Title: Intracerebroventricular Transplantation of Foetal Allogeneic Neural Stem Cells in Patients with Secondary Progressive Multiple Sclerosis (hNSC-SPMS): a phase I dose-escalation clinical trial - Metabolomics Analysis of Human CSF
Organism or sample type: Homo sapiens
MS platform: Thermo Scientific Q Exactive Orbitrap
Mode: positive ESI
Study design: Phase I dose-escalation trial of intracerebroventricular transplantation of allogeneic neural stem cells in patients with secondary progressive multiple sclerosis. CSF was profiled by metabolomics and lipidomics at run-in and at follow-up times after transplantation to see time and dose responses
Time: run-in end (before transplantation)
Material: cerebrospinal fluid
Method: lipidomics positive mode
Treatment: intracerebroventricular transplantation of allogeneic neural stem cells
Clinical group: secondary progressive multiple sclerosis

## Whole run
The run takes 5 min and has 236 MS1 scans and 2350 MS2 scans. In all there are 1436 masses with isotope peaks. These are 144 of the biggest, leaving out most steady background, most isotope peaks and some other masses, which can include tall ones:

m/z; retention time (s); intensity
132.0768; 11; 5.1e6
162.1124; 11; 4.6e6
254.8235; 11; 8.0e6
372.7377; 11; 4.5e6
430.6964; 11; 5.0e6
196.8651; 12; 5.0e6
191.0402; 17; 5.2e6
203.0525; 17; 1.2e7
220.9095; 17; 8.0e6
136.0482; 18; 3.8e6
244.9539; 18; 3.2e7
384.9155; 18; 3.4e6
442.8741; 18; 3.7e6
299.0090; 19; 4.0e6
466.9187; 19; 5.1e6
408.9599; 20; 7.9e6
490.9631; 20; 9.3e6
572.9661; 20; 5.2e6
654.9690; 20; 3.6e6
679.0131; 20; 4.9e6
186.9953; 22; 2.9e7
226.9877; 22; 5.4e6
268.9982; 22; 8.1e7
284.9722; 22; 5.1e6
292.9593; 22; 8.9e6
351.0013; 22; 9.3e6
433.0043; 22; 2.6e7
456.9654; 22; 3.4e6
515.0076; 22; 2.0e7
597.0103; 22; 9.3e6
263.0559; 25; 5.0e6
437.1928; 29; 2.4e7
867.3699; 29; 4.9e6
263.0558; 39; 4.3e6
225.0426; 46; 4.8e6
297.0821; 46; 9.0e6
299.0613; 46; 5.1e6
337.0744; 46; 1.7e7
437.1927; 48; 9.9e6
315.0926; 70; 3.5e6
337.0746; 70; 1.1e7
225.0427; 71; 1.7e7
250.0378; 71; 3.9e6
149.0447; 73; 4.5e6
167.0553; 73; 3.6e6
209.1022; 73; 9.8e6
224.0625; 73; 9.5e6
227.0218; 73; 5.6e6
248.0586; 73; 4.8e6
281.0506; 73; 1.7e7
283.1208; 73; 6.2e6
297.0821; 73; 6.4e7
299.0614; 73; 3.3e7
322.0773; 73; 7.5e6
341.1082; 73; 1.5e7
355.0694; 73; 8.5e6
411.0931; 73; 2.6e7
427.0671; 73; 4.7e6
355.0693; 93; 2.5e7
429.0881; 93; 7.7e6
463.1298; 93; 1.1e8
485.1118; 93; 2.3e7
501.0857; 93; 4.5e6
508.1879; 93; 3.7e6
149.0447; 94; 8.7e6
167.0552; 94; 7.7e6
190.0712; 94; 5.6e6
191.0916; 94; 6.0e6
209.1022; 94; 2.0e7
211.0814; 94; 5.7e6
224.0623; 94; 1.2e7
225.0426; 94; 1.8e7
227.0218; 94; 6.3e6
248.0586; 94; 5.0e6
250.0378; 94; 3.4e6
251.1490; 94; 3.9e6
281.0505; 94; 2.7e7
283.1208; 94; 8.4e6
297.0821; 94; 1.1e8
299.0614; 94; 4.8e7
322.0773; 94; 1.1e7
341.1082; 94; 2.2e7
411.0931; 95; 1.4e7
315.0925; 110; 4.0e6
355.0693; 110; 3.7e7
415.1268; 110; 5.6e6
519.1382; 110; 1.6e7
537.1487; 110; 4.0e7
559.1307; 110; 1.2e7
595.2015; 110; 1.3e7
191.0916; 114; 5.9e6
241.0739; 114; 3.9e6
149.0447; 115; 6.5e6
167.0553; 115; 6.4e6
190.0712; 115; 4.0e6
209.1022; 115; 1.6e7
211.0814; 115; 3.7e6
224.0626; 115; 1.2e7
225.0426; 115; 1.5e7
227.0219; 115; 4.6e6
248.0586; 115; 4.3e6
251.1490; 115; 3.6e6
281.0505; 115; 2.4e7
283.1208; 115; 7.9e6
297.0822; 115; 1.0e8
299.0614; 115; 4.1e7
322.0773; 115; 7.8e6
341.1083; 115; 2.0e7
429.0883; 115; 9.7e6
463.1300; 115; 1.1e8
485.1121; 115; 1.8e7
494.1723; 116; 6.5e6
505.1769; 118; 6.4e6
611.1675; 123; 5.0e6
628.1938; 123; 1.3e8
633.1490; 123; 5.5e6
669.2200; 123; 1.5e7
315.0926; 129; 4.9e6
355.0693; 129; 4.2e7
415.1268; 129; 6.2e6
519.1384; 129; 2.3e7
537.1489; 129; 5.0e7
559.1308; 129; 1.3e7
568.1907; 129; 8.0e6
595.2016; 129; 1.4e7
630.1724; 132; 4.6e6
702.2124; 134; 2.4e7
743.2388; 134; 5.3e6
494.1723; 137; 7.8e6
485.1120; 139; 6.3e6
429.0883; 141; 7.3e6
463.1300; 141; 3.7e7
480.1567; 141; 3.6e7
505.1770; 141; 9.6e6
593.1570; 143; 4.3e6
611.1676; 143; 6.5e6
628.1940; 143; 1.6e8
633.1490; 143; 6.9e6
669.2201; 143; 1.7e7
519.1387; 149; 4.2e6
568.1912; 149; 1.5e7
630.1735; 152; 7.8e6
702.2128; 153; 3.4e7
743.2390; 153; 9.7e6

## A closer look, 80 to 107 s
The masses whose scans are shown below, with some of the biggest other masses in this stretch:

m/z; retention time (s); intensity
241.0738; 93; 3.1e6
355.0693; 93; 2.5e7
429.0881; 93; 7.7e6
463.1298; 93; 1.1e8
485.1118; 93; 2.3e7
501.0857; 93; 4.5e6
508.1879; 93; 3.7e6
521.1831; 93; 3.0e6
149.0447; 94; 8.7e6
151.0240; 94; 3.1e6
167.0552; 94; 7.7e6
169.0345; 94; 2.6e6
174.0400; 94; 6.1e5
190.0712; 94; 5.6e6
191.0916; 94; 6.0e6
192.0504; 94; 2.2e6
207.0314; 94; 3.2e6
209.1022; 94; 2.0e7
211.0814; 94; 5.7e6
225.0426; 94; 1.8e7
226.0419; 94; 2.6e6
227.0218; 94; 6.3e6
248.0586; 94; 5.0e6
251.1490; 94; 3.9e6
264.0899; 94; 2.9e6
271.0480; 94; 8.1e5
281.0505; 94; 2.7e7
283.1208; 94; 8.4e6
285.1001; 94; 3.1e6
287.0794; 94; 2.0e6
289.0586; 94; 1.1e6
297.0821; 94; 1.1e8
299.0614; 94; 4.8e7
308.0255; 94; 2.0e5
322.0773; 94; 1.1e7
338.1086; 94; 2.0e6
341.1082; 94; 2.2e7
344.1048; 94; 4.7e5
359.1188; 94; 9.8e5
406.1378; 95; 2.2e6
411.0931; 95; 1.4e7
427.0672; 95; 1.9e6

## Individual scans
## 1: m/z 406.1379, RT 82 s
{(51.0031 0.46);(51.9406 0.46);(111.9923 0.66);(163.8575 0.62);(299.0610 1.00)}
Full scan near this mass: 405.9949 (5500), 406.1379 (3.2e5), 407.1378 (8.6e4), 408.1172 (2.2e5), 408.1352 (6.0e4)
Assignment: Likely siloxane background ion. This scan alone may not settle the call. (p = 0.93)

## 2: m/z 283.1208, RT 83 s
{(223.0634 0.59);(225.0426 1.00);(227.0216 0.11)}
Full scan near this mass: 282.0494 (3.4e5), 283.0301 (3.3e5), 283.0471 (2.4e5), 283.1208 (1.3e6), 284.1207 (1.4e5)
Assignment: Likely siloxane background ion. (p = 0.95)

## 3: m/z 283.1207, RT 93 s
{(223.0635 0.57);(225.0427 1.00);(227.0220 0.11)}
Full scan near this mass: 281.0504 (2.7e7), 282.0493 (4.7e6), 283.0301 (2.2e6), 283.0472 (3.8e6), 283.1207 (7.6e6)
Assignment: Likely siloxane background ion. (p = 0.95)

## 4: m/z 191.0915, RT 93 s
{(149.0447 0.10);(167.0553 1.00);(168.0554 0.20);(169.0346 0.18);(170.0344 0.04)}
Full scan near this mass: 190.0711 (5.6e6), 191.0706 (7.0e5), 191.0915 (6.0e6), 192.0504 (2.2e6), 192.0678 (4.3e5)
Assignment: Likely siloxane background ion. (p = 0.95)

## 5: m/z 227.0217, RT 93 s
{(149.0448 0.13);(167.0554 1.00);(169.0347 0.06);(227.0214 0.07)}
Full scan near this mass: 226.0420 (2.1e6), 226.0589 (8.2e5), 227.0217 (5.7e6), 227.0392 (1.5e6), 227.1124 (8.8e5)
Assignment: Likely siloxane background ion. (p = 0.95)

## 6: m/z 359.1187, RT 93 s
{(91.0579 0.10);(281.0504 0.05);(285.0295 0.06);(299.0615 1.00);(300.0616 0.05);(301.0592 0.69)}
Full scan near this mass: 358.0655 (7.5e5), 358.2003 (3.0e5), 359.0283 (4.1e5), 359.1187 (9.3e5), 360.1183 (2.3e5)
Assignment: Likely siloxane background ion. (p = 0.95)

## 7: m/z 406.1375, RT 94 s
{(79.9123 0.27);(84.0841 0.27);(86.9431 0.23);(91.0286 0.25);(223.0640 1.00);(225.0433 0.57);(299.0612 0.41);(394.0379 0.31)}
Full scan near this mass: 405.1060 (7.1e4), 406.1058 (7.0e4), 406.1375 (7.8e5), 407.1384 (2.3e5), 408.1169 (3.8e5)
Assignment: Likely siloxane background ion. This scan alone may not settle the call. (p = 0.93)

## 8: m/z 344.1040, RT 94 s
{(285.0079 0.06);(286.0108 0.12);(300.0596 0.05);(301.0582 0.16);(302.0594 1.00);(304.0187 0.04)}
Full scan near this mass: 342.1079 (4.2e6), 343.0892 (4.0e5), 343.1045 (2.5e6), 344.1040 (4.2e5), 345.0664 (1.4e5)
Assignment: Ranked ion formulas (unconfirmed): C18H19NO4P+, score 0.12. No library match.

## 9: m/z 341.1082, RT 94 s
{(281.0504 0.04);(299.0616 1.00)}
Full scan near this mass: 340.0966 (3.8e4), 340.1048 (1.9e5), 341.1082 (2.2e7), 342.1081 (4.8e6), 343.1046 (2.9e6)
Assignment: Likely siloxane background ion. (p = 0.95)

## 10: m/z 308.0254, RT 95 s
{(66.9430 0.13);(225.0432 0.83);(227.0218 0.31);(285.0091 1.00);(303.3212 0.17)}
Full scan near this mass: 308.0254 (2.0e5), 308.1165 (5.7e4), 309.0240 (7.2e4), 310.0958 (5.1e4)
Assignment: Likely siloxane background ion. (p = 0.95)

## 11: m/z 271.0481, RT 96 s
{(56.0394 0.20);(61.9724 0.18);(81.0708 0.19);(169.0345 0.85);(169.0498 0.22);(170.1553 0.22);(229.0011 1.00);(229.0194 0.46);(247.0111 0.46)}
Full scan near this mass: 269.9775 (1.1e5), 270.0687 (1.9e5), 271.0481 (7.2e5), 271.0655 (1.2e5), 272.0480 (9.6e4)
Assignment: Tentative composition C11H12ClN2O4+. This ion alone may not settle the call. Some main peaks are unassigned, so the spectrum may be mixed.

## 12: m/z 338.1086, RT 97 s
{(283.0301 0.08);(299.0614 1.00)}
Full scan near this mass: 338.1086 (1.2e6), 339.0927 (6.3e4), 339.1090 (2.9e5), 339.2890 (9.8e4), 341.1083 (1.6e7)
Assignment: Likely siloxane background ion. (p = 0.95)

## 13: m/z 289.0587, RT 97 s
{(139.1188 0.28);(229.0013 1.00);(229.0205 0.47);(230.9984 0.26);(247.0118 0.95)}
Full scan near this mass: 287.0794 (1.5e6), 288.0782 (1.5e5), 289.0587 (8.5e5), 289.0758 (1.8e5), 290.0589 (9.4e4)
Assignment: Tentative composition C11H14ClN2O5+. This scan alone may not settle the call. (p = 0.79).
Peaks: 247.0118 = C8H8ClN2O5+ (C3H6 lost); 229.0013 = C8H6ClN2O4+ (C3H8O lost)

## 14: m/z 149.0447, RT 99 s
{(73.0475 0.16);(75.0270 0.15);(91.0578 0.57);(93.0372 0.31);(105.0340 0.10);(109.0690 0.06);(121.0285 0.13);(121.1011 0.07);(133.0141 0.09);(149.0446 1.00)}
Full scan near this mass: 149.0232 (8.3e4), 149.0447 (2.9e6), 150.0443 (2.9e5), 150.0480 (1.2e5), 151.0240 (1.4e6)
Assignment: Ion formula C5H9O5+; adduct and structure open. This ion alone may not settle the call.

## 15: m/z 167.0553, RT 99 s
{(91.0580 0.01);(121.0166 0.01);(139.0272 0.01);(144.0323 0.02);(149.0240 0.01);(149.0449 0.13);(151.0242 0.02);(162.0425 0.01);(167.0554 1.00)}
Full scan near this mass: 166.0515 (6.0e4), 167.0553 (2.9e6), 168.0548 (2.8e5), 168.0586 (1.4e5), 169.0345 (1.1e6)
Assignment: [M+H]+ of C5H10O6; best candidate, uncertain: Xylonic acid, O=C(O)C(O)C(O)C(O)CO. (p = 0.70).
Chance of each structure for C5H10O6 [M+H]+: Xylonic acid, O=C(O)C(O)C(O)C(O)CO: 70%; none of these: 30%
Peaks: 167.0554 = C5H11O6+ (precursor); 151.0242 = C4H7O6+ (CH4 lost); 149.0449 = C5H9O5+ (H2O lost)

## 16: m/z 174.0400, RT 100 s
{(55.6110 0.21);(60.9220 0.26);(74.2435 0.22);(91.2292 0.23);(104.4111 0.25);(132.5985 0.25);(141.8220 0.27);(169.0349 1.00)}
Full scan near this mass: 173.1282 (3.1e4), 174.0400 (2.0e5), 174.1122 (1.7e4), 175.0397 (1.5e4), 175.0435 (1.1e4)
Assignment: Tentative composition C6H8NO5+. Some main peaks are unassigned, so the spectrum may be mixed.

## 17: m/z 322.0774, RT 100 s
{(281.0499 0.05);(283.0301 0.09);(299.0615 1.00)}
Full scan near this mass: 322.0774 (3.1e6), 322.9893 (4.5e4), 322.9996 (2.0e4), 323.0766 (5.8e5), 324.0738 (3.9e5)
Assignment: Likely siloxane background ion. (p = 0.95)

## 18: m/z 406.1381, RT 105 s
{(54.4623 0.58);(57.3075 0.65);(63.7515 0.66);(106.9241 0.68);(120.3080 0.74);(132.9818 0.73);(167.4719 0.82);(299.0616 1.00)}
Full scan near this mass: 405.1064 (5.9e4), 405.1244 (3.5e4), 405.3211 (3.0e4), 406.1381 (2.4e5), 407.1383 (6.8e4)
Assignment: Likely siloxane background ion. This scan alone may not settle the call. (p = 0.93)

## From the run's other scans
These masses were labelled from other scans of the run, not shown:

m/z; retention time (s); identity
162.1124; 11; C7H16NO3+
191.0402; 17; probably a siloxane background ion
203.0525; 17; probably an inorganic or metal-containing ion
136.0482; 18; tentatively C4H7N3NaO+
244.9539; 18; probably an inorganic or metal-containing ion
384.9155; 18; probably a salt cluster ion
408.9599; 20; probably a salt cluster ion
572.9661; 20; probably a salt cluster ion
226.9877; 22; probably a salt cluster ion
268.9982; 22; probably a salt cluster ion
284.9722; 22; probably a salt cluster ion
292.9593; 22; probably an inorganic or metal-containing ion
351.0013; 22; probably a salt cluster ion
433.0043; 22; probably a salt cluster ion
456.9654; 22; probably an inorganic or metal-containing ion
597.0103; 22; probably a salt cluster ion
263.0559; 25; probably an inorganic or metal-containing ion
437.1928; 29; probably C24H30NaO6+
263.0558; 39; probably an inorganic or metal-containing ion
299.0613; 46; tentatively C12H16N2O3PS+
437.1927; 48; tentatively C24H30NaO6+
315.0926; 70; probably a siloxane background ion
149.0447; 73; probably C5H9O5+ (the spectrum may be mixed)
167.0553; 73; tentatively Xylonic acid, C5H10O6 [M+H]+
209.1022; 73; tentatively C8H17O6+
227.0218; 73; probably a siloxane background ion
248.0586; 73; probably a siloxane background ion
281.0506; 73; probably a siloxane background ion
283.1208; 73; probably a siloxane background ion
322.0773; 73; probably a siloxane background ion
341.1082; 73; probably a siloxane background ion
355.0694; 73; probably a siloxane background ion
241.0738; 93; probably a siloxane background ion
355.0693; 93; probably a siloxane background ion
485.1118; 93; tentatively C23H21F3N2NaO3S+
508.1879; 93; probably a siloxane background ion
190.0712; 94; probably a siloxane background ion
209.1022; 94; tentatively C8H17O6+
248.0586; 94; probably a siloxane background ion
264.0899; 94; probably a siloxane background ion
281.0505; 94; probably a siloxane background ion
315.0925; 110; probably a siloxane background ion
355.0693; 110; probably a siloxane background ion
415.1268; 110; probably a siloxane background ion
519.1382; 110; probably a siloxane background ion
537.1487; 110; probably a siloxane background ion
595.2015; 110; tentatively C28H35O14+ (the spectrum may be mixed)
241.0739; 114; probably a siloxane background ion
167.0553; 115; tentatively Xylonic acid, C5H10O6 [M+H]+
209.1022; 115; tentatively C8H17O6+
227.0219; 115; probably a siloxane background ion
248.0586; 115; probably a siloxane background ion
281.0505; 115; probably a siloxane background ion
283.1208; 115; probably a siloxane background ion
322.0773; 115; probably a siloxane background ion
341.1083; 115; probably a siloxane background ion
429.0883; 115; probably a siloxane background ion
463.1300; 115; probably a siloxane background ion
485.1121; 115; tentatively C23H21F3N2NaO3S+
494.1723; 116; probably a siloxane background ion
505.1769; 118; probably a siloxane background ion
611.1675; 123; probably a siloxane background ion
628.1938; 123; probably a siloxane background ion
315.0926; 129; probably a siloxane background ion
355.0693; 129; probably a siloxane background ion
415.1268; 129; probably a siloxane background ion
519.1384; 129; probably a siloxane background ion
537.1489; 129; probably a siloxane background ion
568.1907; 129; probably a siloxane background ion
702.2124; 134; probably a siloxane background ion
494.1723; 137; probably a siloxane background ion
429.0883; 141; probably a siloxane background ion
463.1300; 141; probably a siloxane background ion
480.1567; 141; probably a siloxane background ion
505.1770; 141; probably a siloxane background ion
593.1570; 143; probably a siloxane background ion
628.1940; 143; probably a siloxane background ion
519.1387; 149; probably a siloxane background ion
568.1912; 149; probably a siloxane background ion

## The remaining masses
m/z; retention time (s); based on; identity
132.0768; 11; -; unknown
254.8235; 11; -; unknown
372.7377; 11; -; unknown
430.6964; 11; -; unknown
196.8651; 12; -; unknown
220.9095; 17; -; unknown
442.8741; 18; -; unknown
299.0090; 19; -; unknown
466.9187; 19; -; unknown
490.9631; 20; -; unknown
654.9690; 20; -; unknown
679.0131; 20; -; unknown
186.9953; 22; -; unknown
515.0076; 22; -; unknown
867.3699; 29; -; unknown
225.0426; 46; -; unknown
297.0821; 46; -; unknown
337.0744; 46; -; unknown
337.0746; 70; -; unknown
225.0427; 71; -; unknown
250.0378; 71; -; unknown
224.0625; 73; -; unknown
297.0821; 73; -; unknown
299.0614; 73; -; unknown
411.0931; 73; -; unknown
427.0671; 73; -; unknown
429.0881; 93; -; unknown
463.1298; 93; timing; probably [M+H]+ of the molecule that gives 485.1118 (tentatively C23H21F3N2O3S)
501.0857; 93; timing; probably [M+K]+ of the molecule that gives 485.1118 (tentatively C23H21F3N2O3S)
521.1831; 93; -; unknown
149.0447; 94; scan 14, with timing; C5H9O5+, probably an in-source fragment of the molecule that gives 167.0552 (tentatively Xylonic acid)
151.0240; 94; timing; probably an in-source fragment of the molecule that gives 167.0552 (tentatively Xylonic acid)
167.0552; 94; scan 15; tentatively Xylonic acid, C5H10O6 [M+H]+
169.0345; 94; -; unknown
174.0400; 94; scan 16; tentatively C6H8NO5+ (the spectrum may be mixed)
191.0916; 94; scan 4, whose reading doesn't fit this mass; unknown
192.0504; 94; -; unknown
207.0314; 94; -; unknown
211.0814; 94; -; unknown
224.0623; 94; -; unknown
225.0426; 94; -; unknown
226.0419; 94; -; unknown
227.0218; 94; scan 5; probably a siloxane background ion
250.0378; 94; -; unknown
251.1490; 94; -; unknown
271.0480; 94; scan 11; tentatively C11H12ClN2O4+ (the spectrum may be mixed)
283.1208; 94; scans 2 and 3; probably a siloxane background ion
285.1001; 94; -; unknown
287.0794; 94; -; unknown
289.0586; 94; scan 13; tentatively C11H14ClN2O5+
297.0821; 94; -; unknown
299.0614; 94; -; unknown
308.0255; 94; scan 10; probably a siloxane background ion
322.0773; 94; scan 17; probably a siloxane background ion
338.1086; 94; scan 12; probably a siloxane background ion
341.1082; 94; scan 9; probably a siloxane background ion
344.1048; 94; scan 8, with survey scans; probably an isotope peak of 341.1082
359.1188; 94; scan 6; probably a siloxane background ion
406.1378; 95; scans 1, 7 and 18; probably a siloxane background ion
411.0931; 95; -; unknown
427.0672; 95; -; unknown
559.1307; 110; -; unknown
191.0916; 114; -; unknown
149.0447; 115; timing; probably [M+H-H2O]+ of the molecule that gives 167.0553 (tentatively Xylonic acid)
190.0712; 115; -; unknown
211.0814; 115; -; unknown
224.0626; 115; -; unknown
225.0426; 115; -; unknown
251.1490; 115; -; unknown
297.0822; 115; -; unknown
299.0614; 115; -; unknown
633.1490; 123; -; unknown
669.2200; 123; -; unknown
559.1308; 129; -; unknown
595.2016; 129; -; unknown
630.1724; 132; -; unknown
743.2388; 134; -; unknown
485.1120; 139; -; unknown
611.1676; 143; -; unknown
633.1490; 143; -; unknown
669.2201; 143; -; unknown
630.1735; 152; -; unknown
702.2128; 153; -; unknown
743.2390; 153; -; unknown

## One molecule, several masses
- At 93 s, 3 masses probably come from one molecule, C23H21F3N2O3S: 485.1118 [M+Na]+, 463.1298 [M+H]+ and 501.0857 [M+K]+.
- At 94 s, 3 masses probably come from one molecule, tentatively Xylonic acid (C5H10O6): 167.0552 [M+H]+, 149.0447 fragment and 151.0240 fragment.
- At 115 s, 2 masses probably come from one molecule, tentatively Xylonic acid (C5H10O6): 167.0553 [M+H]+ and 149.0447 [M+H-H2O]+.